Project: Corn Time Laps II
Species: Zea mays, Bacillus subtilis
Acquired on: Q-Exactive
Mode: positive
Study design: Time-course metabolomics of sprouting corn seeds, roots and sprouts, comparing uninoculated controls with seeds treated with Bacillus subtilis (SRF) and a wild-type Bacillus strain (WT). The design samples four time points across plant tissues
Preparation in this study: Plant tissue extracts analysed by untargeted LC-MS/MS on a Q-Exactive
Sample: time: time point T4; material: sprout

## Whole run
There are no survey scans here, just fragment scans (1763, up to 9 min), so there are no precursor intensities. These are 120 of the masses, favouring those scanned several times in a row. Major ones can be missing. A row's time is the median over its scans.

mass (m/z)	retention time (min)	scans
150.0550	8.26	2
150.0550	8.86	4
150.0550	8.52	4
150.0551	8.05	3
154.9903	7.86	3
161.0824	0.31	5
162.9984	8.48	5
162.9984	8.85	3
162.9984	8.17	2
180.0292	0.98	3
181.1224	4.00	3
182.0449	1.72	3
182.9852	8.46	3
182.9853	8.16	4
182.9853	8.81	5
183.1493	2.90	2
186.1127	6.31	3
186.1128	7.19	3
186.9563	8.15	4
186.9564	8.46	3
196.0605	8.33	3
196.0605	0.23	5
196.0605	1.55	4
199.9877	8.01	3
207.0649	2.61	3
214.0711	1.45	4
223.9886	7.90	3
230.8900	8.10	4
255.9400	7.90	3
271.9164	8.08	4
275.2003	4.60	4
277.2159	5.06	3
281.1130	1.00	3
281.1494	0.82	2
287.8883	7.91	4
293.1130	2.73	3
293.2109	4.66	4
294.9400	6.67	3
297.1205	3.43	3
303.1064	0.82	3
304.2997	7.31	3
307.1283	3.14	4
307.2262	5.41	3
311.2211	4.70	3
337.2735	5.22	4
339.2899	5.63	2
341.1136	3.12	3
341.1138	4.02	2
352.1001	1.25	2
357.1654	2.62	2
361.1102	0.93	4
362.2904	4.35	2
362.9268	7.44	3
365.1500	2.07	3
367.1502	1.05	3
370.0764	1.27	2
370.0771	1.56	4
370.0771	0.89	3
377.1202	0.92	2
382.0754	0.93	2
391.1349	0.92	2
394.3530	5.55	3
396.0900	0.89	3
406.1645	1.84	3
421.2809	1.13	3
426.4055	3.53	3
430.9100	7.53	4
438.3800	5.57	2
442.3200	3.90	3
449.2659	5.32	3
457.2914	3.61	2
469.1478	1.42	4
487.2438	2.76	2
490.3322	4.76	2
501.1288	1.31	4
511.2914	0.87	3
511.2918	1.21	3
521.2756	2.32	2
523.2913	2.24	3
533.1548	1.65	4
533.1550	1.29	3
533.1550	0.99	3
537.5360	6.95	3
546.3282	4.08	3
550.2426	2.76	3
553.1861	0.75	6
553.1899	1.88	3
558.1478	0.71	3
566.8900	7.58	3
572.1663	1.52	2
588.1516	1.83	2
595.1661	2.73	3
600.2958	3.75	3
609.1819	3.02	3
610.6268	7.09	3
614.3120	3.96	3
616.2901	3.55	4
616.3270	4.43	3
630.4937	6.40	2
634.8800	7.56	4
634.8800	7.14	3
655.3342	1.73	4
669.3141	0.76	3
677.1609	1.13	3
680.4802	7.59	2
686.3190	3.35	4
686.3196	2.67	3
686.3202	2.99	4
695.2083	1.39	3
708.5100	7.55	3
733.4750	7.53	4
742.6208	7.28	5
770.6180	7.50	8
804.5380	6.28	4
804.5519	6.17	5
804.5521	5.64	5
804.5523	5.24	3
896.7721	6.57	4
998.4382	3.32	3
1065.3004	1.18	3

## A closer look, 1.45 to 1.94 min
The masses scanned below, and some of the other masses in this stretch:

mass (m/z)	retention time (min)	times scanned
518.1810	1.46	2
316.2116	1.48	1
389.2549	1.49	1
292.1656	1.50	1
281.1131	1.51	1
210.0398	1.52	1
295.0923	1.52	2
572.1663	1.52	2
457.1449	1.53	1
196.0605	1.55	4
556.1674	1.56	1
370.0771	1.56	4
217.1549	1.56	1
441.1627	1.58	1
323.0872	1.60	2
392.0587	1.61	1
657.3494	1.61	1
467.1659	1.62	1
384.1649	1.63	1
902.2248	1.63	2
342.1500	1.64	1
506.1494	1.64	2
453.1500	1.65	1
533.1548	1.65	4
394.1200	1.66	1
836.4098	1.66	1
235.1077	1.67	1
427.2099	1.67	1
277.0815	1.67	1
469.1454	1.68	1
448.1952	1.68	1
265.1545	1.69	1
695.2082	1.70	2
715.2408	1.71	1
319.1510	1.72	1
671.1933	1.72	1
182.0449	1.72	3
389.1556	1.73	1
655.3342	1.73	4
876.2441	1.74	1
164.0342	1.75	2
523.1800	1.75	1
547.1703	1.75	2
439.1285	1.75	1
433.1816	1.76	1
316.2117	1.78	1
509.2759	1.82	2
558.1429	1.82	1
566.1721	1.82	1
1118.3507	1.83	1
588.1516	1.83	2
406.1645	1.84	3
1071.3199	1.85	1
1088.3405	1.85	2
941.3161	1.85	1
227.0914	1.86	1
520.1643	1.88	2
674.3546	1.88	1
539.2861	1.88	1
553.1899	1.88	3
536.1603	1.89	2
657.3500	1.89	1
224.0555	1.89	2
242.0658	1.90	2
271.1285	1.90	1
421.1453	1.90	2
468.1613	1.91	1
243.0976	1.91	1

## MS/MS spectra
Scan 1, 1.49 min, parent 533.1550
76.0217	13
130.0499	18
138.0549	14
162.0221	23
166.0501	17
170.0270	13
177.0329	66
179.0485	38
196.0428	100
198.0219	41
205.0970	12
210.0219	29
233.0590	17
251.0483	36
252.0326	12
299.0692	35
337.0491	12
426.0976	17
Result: C20H29N4O11S+; most likely C20H28N4O11S as [M+H]+. No structure assigned. Class: Carboxylic acids and derivatives.
Annotated peaks: 76.0217: C2H6NS+ | 130.0499: C5H8NO3+ | 138.0549: C7H8NO2+ | 162.0221: C5H8NO3S+ | 166.0501: C8H8NO3+ | 170.0270: C7H8NO2S+ | 196.0428: C9H10NO2S+ | 198.0219: C8H8NO3S+ | 205.0970: C11H13N2O2+ | 210.0219: C9H8NO3S+ | 252.0326: C11H10NO4S+ | 299.0692: C12H15N2O5S+ | 337.0491: C14H13N2O6S+ | 426.0976: C17H20N3O8S+

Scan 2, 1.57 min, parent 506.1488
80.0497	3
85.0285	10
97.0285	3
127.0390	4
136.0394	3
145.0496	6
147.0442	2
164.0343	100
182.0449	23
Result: Likely DIBOA + O-Hex-Hex, O=C1C(OC2OC(CO)C(OC3OC(CO)C(O)C(O)C3O)C(O)C2O)Oc2ccccc2N1O or a close isomer (C20H27NO14, [M+H]+). Class: Benzoxazines.
Chance of each structure for C20H27NO14 [M+H]+: DIBOA + O-Hex-Hex, O=C1C(OC2OC(CO)C(OC3OC(CO)C(O)C(O)C3O)C(O)C2O)Oc2ccccc2N1O (18%) | O=C1C(OC2OC(COC3OC(CO)C(O)C(O)C3O)C(O)C(O)C2O)Oc2ccccc2N1O (in silico) (4%) | something else (78%)
Annotated peaks: 85.0285: C4H5O2+ | 145.0496: C6H9O4+ | 164.0343: C8H6NO3+ | 182.0449: C8H8NO4+

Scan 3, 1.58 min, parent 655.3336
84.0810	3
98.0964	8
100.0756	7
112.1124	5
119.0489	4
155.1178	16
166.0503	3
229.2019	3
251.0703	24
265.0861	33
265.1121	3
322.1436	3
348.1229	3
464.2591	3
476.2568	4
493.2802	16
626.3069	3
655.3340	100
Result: C34H47N4O9+; most likely C34H46N4O9 as [M+H]+. No structure assigned. This scan alone may not settle the call.
Annotated peaks: 84.0810: C5H10N+ | 98.0964: C6H12N+ | 100.0756: C5H10NO+ | 112.1124: C7H14N+ | 119.0489: C8H7O+ | 155.1178: C8H15N2O+ | 166.0503: C8H8NO3+ | 229.2019: C11H25N4O+ | 251.0703: C16H11O3+ | 265.0861: C17H13O3+ | 322.1436: C20H20NO3+ | 348.1229: C21H18NO4+ | 626.3069: C33H44N3O9+ loss of CH3N | 655.3340: C34H47N4O9+ (precursor)

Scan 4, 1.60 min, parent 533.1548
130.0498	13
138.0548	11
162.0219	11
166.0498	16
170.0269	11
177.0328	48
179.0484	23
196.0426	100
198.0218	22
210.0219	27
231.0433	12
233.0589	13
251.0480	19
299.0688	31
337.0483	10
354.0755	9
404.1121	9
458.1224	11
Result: C20H29N4O11S+; most likely C20H28N4O11S as [M+H]+. No structure assigned. Class: Carboxylic acids and derivatives.
Annotated peaks: 130.0498: C5H8NO3+ | 138.0548: C7H8NO2+ | 162.0219: C5H8NO3S+ | 166.0498: C8H8NO3+ | 170.0269: C7H8NO2S+ | 196.0426: C9H10NO2S+ | 198.0218: C8H8NO3S+ | 210.0219: C9H8NO3S+ | 299.0688: C12H15N2O5S+ | 337.0483: C14H13N2O6S+ | 354.0755: C14H16N3O6S+ | 404.1121: C15H22N3O8S+ | 458.1224: C18H24N3O9S+ loss of C2H5NO2

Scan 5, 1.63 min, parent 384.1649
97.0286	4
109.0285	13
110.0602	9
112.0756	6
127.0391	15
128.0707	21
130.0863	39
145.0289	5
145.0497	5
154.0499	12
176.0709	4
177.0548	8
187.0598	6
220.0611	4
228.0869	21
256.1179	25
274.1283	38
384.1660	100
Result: Candidate ion formulas, none certain: C18H26NO8+ 0.83. Under C18H26NO8+: assigned ions: 274.1283 C12H20NO6+, 256.1179 C12H18NO5+, 228.0869 C10H14NO5+, 220.0611 C11H10NO4+, 187.0598 C8H11O5+, 177.0548 C10H9O3+, 176.0709 C10H10NO2+, 154.0499 C7H8NO3+, 145.0497 C6H9O4+, 145.0289 C9H5O2+, 127.0391 C6H7O3+, 109.0285 C6H5O2+, 97.0286 C5H5O2+.

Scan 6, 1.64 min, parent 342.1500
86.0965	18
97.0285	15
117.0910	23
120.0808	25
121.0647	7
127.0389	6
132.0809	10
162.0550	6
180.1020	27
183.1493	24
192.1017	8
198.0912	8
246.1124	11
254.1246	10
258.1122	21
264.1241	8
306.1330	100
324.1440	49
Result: By mass alone: 132.0809 C9H10N+, 127.0389 C6H7O3+, 120.0808 C8H10N+, 117.0910 C6H13O2+, 97.0285 C5H5O2+, 86.0965 C5H12N+.

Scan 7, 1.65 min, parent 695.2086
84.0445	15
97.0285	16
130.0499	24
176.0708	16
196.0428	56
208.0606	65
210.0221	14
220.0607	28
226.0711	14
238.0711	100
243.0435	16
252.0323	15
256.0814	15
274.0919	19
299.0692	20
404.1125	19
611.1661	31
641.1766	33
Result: Mass differences fit 3 H2O to 641.1766. By mass alone: 130.0499 C5H8NO3+, 97.0285 C5H5O2+, 84.0445 C4H6NO+.

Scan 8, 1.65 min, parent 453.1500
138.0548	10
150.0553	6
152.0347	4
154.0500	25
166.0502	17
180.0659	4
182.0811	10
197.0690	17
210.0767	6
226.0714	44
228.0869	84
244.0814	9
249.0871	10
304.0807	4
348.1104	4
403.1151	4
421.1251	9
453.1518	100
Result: Ion formula probably C19H22N6NaO6+. This ion alone may not settle the call.
Annotated peaks: 138.0548: C7H8NO2+ | 150.0553: C8H8NO2+ | 152.0347: C7H6NO3+ | 154.0500: C7H8NO3+ | 166.0502: C8H8NO3+ | 180.0659: C9H10NO3+ | 182.0811: C9H12NO3+ | 197.0690: C10H10N2NaO+ | 348.1104: C18H14N5O3+ | 421.1251: C18H18N6NaO5+ loss of CH4O | 453.1518: C19H22N6NaO6+ (precursor)

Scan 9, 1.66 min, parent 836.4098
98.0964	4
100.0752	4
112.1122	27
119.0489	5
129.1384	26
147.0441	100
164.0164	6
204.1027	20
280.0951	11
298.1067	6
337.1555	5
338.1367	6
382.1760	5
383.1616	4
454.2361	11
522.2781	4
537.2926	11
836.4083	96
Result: By mass alone: 129.1384 C7H17N2+, 112.1122 C7H14N+.

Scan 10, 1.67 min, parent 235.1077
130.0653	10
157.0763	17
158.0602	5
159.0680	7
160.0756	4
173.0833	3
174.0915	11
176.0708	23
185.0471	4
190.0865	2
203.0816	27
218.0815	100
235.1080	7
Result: C12H15N2O3+; most likely C12H14N2O3 as [M+H]+. No structure assigned.
Annotated peaks: 130.0653: C9H8N+ | 157.0763: C10H9N2+ loss of C2H6O3 | 158.0602: C10H8NO+ loss of C2H7NO2 | 160.0756: C10H10NO+ loss of C2H5NO2 | 174.0915: C11H12NO+ loss of CH3NO2 | 176.0708: C10H10NO2+ loss of C2H5NO | 203.0816: C11H11N2O2+ loss of CH4O | 218.0815: C12H12NO3+ loss of NH3 | 235.1080: C12H15N2O3+ (precursor)

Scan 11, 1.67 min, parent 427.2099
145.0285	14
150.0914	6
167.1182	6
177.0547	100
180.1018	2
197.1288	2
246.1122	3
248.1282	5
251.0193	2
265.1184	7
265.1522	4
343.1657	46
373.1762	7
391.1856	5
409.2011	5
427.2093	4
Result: C20H31N2O8+; most likely C20H30N2O8 as [M+H]+. No structure assigned.
Chance of each structure for C20H30N2O8 [M+H]+: COc1cc(C=CC(=O)NCCCCNCC(=O)C(O)C(O)C(O)CO)ccc1O (in silico) (22%) | something else (78%)
Annotated peaks: 145.0285: C9H5O2+ | 150.0914: C9H12NO+ | 167.1182: C9H15N2O+ | 177.0547: C10H9O3+ | 248.1282: C14H18NO3+ | 265.1184: C13H17N2O4+ | 343.1657: C19H23N2O4+ | 373.1762: C20H25N2O5+ loss of 3 H2O | 391.1856: C20H27N2O6+ loss of 2 H2O | 427.2093: C20H31N2O8+ (precursor)

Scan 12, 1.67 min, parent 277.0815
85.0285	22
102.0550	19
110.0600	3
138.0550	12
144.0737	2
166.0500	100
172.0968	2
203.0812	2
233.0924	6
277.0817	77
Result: Ion formula probably C13H13N2O5+. This ion alone may not settle the call.
Annotated peaks: 85.0285: C4H5O2+ | 102.0550: C4H8NO2+ | 138.0550: C7H8NO2+ | 166.0500: C8H8NO3+ | 233.0924: C12H13N2O3+ loss of CO2 | 277.0817: C13H13N2O5+ (precursor)

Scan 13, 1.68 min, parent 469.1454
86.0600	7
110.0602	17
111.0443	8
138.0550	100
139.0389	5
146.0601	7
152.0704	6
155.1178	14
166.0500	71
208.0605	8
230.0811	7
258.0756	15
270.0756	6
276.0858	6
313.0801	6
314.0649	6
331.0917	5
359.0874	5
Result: Reads as metal adduct ion.

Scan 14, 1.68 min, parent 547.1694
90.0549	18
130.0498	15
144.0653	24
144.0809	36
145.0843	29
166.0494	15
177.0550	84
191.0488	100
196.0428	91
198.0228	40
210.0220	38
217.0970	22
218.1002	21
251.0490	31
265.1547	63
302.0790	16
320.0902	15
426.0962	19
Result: Ion formula probably C21H31N4O11S+.
Annotated peaks: 90.0549: C3H8NO2+ | 130.0498: C5H8NO3+ | 144.0653: C6H10NO3+ | 144.0809: C10H10N+ | 166.0494: C8H8NO3+ | 177.0550: C10H9O3+ | 196.0428: C9H10NO2S+ | 198.0228: C8H8NO3S+ | 210.0220: C9H8NO3S+ | 217.0970: C12H13N2O2+ | 218.1002: C13H16NS+ | 265.1547: C14H21N2O3+ | 426.0962: C17H20N3O8S+

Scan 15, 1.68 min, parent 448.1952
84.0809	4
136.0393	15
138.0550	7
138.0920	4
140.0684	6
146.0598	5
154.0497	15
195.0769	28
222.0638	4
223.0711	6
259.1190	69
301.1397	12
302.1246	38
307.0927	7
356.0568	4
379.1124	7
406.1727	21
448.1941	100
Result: Tentatively NC1=NC2NCC(CNc3ccc(C(=O)NC(CCC(=O)O)C(=O)O)cc3)NC2C(=O)N1 (C19H25N7O6, [M+H]+). Class: Carboxylic acids and derivatives. This scan alone may not settle the call.
Chance of each structure for C19H25N7O6 [M+H]+: NC1=NC2NCC(CNc3ccc(C(=O)NC(CCC(=O)O)C(=O)O)cc3)NC2C(=O)N1 (53%) | something else (47%)
Annotated peaks: 84.0809: C5H10N+ | 136.0393: C7H6NO2+ | 138.0550: C7H8NO2+ | 138.0920: C8H12NO+ | 146.0598: C9H8NO+ | 154.0497: C7H8NO3+ | 195.0769: C9H11N2O3+ | 223.0711: C10H11N2O4+ | 302.1246: C14H16N5O3+ | 307.0927: C14H15N2O6+ | 406.1727: C18H24N5O6+ loss of CH2N2 | 448.1941: C19H26N7O6+ (precursor)

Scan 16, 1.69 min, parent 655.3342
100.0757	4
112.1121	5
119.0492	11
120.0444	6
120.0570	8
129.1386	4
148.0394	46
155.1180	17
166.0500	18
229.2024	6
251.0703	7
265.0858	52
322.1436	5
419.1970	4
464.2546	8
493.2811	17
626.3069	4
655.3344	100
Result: C34H47N4O9+; most likely C34H46N4O9 as [M+H]+. No structure assigned.
Annotated peaks: 100.0757: C5H10NO+ | 112.1121: C7H14N+ | 119.0492: C8H7O+ | 120.0444: C7H6NO+ | 120.0570: C8H8O+• | 129.1386: C7H17N2+ | 148.0394: C8H6NO2+ | 155.1180: C8H15N2O+ | 166.0500: C8H8NO3+ | 229.2024: C11H25N4O+ | 251.0703: C16H11O3+ | 265.0858: C17H13O3+ | 322.1436: C20H20NO3+ | 419.1970: C25H27N2O4+ | 464.2546: C27H34N3O4+ | 493.2811: C28H37N4O4+ | 626.3069: C33H44N3O9+ loss of CH3N | 655.3344: C34H47N4O9+ (precursor)

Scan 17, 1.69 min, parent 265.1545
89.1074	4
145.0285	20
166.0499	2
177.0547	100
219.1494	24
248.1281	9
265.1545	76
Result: Composition C14H21N2O3+; not identified further. Class: Cinnamic acids and derivatives.
Annotated peaks: 89.1074: C4H13N2+ | 145.0285: C9H5O2+ | 177.0547: C10H9O3+ loss of C4H12N2 | 219.1494: C13H19N2O+ loss of CH2O2 | 248.1281: C14H18NO3+ loss of NH3 | 265.1545: C14H21N2O3+ (precursor)

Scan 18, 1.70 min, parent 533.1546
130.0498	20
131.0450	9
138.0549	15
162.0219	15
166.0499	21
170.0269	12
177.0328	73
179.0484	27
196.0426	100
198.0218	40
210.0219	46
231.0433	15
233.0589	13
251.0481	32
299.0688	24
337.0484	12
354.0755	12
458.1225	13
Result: C20H29N4O11S+; most likely C20H28N4O11S as [M+H]+. No structure assigned. Class: Carboxylic acids and derivatives.
Annotated peaks: 130.0498: C5H8NO3+ | 131.0450: C4H7N2O3+ | 138.0549: C7H8NO2+ | 162.0219: C5H8NO3S+ | 166.0499: C8H8NO3+ | 170.0269: C7H8NO2S+ | 196.0426: C9H10NO2S+ | 198.0218: C8H8NO3S+ | 210.0219: C9H8NO3S+ | 299.0688: C12H15N2O5S+ | 337.0484: C14H13N2O6S+ | 354.0755: C14H16N3O6S+ | 458.1225: C18H24N3O9S+ loss of C2H5NO2

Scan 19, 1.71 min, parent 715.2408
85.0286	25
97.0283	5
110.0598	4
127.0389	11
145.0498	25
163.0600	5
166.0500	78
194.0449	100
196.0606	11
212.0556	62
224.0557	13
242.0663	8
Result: Tentatively HMBOA dihexose, COc1ccc2c(c1)OC(OC1OC(CO)C(O)C(OC3OC(CO)C(OC4OC(CO)C(O)C(O)C4O)C(O)C3O)C1O)C(=O)N2O or a related isomer (C27H39NO20, [M+NH4]+). Class: Benzoxazines.
Chance of each structure for C27H39NO20 [M+NH4]+: HMBOA dihexose, COc1ccc2c(c1)OC(OC1OC(CO)C(O)C(OC3OC(CO)C(OC4OC(CO)C(O)C(O)C4O)C(O)C3O)C1O)C(=O)N2O (23%) | something else (77%)
Annotated peaks: 85.0286: C4H5O2+ | 97.0283: C5H5O2+ | 127.0389: C6H7O3+ | 145.0498: C6H9O4+ | 163.0600: C6H11O5+ | 166.0500: C8H8NO3+ | 194.0449: C9H8NO4+ | 196.0606: C9H10NO4+ | 212.0556: C9H10NO5+ | 224.0557: C10H10NO5+ | 242.0663: C10H12NO6+

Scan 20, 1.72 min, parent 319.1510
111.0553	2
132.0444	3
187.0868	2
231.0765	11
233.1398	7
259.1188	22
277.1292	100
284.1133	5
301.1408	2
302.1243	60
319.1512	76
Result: Ion formula probably C14H19N6O3+.
Annotated peaks: 231.0765: C12H11N2O3+ loss of C2H8N4 | 233.1398: C12H17N4O+ loss of C2H2N2O2 | 259.1188: C13H15N4O2+ loss of CH4N2O | 277.1292: C13H17N4O3+ loss of CH2N2 | 284.1133: C14H14N5O2+ loss of H2O + NH3 | 302.1243: C14H16N5O3+ loss of NH3 | 319.1512: C14H19N6O3+ (precursor)

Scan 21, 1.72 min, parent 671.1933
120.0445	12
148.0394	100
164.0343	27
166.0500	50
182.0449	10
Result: Candidate ion formulas, none certain: C28H35N2O17+ 0.50. Under C28H35N2O17+: assigned product ions: 182.0449 C8H8NO4+, 166.0500 C8H8NO3+, 164.0343 C8H6NO3+, 148.0394 C8H6NO2+, 120.0445 C7H6NO+.

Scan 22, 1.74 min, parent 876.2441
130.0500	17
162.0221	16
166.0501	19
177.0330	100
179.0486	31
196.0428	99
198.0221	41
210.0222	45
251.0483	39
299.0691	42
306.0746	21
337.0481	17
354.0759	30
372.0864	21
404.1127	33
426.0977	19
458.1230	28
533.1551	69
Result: By mass alone: 130.0500 C5H8NO3+.

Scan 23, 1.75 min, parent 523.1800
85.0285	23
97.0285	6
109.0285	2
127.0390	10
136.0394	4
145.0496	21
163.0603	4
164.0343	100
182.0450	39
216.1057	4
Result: Likely DIBOA + O-Hex-Hex, O=C1C(OC2OC(CO)C(OC3OC(CO)C(O)C(O)C3O)C(O)C2O)Oc2ccccc2N1O or a close isomer (C20H27NO14, [M+NH4]+). Class: Benzoxazines.
Chance of each structure for C20H27NO14 [M+NH4]+: DIBOA + O-Hex-Hex, O=C1C(OC2OC(CO)C(OC3OC(CO)C(O)C(O)C3O)C(O)C2O)Oc2ccccc2N1O (36%) | O=C1C(OC2OC(COC3OC(CO)C(O)C(O)C3O)C(O)C(O)C2O)Oc2ccccc2N1O (in silico) (3%) | something else (61%)
Annotated peaks: 85.0285: C4H5O2+ | 97.0285: C5H5O2+ | 127.0390: C6H7O3+ | 136.0394: C7H6NO2+ | 145.0496: C6H9O4+ | 164.0343: C8H6NO3+ | 182.0450: C8H8NO4+

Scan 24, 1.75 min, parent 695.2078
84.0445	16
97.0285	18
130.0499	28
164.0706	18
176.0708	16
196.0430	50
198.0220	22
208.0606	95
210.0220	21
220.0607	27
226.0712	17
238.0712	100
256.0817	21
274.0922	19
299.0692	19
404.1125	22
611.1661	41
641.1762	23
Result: Mass differences fit 3 H2O to 641.1762. By mass alone: 130.0499 C5H8NO3+, 97.0285 C5H5O2+, 84.0445 C4H6NO+.

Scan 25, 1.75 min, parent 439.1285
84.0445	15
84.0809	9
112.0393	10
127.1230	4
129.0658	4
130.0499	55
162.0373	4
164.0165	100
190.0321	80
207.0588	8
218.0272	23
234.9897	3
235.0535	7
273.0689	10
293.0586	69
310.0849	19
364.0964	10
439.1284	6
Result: C18H23N4O7S+; most likely C18H22N4O7S as [M+H]+. No structure assigned. Class: Carboxylic acids and derivatives.
Annotated peaks: 84.0445: C4H6NO+ | 84.0809: C5H10N+ | 112.0393: C5H6NO2+ | 127.1230: C7H15N2+ | 129.0658: C5H9N2O2+ | 130.0499: C5H8NO3+ | 164.0165: C8H6NOS+ | 190.0321: C10H8NOS+ | 207.0588: C10H11N2OS+ | 218.0272: C11H8NO2S+ | 235.0535: C11H11N2O2S+ | 273.0689: C14H13N2O2S+ | 293.0586: C13H13N2O4S+ | 310.0849: C13H16N3O4S+ | 364.0964: C16H18N3O5S+ loss of C2H5NO2 | 439.1284: C18H23N4O7S+ (precursor)

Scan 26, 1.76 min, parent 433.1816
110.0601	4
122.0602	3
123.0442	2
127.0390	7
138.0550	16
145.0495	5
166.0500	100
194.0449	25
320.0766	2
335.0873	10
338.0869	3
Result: Ion formula probably C18H29N2O10+. This ion alone may not settle the call.
Annotated peaks: 110.0601: C6H8NO+ | 127.0390: C6H7O3+ | 138.0550: C7H8NO2+ | 145.0495: C6H9O4+ | 166.0500: C8H8NO3+ | 194.0449: C9H8NO4+ | 335.0873: C15H15N2O7+

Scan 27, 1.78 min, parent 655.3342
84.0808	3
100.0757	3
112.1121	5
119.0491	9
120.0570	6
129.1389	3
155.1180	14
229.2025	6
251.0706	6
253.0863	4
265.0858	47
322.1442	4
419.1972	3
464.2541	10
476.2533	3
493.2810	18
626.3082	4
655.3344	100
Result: C34H47N4O9+; most likely C34H46N4O9 as [M+H]+. No structure assigned.
Annotated peaks: 84.0808: C5H10N+ | 100.0757: C5H10NO+ | 112.1121: C7H14N+ | 119.0491: C8H7O+ | 120.0570: C8H8O+• | 129.1389: C7H17N2+ | 155.1180: C8H15N2O+ | 229.2025: C11H25N4O+ | 251.0706: C16H11O3+ | 253.0863: C16H13O3+ | 265.0858: C17H13O3+ | 322.1442: C20H20NO3+ | 419.1972: C25H27N2O4+ | 464.2541: C27H34N3O4+ | 476.2533: C28H34N3O4+ | 493.2810: C28H37N4O4+ | 626.3082: C33H44N3O9+ loss of CH3N | 655.3344: C34H47N4O9+ (precursor)

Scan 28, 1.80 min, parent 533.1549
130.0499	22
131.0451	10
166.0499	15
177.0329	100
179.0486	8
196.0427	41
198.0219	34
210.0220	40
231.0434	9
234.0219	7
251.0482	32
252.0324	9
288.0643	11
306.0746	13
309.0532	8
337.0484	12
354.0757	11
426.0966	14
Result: C20H29N4O11S+; most likely C20H28N4O11S as [M+H]+. No structure assigned. Class: Carboxylic acids and derivatives.
Annotated peaks: 130.0499: C5H8NO3+ | 131.0451: C4H7N2O3+ | 166.0499: C8H8NO3+ | 196.0427: C9H10NO2S+ | 198.0219: C8H8NO3S+ | 210.0220: C9H8NO3S+ | 234.0219: C11H8NO3S+ | 309.0532: C13H13N2O5S+ | 337.0484: C14H13N2O6S+ | 354.0757: C14H16N3O6S+ | 426.0966: C17H20N3O8S+

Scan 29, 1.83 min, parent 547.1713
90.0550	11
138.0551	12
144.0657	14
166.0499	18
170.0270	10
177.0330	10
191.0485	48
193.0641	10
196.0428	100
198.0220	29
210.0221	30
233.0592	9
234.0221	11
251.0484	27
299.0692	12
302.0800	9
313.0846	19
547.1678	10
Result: Ion formula probably C21H31N4O11S+.
Annotated peaks: 90.0550: C3H8NO2+ | 138.0551: C7H8NO2+ | 144.0657: C6H10NO3+ | 166.0499: C8H8NO3+ | 170.0270: C7H8NO2S+ | 196.0428: C9H10NO2S+ | 198.0220: C8H8NO3S+ | 210.0221: C9H8NO3S+ | 234.0221: C11H8NO3S+ | 313.0846: C13H17N2O5S+ | 547.1678: C21H31N4O11S+ (precursor)

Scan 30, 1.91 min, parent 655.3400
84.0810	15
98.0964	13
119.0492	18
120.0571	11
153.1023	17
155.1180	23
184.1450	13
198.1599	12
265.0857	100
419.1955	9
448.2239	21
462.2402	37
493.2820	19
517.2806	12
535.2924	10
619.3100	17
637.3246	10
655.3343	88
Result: By mass alone: 155.1180 C8H15N2O+, 153.1023 C8H13N2O+, 98.0964 C6H12N+, 84.0810 C5H10N+.

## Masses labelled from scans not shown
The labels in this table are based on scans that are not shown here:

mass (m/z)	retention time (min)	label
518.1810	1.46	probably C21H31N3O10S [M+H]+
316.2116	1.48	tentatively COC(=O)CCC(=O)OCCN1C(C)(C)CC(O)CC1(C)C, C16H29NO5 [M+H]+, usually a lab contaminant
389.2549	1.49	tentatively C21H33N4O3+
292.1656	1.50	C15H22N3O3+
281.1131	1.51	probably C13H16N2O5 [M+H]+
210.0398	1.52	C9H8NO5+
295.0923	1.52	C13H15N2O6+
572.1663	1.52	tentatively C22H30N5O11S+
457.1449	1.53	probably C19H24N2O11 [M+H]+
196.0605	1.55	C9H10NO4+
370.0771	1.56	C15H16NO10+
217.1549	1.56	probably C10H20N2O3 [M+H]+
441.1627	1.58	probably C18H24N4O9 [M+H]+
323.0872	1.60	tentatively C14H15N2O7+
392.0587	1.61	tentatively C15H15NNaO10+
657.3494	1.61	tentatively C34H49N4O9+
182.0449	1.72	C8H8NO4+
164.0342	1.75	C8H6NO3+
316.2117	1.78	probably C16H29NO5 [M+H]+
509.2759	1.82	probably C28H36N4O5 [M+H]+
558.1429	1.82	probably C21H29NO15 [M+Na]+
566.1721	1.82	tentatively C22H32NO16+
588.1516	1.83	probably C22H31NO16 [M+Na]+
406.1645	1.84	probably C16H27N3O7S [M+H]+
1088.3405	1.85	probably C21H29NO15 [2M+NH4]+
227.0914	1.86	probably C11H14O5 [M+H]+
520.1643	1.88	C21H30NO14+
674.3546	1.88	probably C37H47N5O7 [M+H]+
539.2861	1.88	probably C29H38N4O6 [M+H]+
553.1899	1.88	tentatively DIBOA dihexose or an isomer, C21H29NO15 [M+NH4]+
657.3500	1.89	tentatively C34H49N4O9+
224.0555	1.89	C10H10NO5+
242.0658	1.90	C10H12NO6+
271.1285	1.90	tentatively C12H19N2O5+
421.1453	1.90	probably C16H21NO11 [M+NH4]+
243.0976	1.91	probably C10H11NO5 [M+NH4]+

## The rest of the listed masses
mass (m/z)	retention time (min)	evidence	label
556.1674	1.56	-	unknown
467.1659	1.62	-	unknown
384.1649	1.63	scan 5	unknown
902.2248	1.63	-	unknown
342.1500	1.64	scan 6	unknown
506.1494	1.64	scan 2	likely DIBOA + O-Hex-Hex or an isomer, C20H27NO14 [M+H]+
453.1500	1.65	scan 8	tentatively C19H22N6NaO6+
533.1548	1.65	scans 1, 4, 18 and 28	probably C20H28N4O11S [M+H]+
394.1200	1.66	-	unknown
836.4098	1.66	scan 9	unknown
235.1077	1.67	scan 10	probably C12H14N2O3 [M+H]+
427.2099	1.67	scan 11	probably C20H30N2O8 [M+H]+
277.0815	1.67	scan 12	tentatively C13H13N2O5+
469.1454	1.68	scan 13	probably a metal adduct ion
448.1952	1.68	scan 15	tentatively NC1=NC2NCC(CNc3ccc(C(=O)NC(CCC(=O)O)C(=O)O)cc3)NC2C(=O)N1, C19H25N7O6 [M+H]+
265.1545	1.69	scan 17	C14H21N2O3+
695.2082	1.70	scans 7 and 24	unknown
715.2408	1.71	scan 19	tentatively HMBOA dihexose or an isomer, C27H39NO20 [M+NH4]+
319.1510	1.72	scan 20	tentatively C14H19N6O3+
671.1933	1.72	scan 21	unknown
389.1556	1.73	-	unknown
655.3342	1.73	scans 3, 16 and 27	probably C34H46N4O9 [M+H]+
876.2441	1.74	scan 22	unknown
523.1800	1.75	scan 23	likely DIBOA + O-Hex-Hex or an isomer, C20H27NO14 [M+NH4]+
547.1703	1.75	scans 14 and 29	tentatively C21H31N4O11S+
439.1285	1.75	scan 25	probably C18H22N4O7S [M+H]+
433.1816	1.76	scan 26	tentatively C18H29N2O10+
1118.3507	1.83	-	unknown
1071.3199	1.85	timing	probably [2M+H]+ of the molecule that gives 553.1899 (tentatively DIBOA dihexose or an isomer)
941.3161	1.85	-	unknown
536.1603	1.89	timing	probably [M+H]+ of the molecule that gives 558.1429 (C21H29NO15)
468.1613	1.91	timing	probably [2M+NH4]+ of the molecule that gives 243.0976 (C10H11NO5)

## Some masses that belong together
- At 1.82 min, 2 masses probably come from one molecule, C21H29NO15: 558.1429 [M+Na]+ and 536.1603 [M+H]+.
- At 1.88 min, 2 masses probably come from one molecule, tentatively DIBOA dihexose or an isomer (C21H29NO15): 553.1899 [M+NH4]+ and 1071.3199 [2M+H]+.
- At 1.91 min, 2 masses probably come from one molecule, C10H11NO5: 243.0976 [M+NH4]+ and 468.1613 [2M+NH4]+.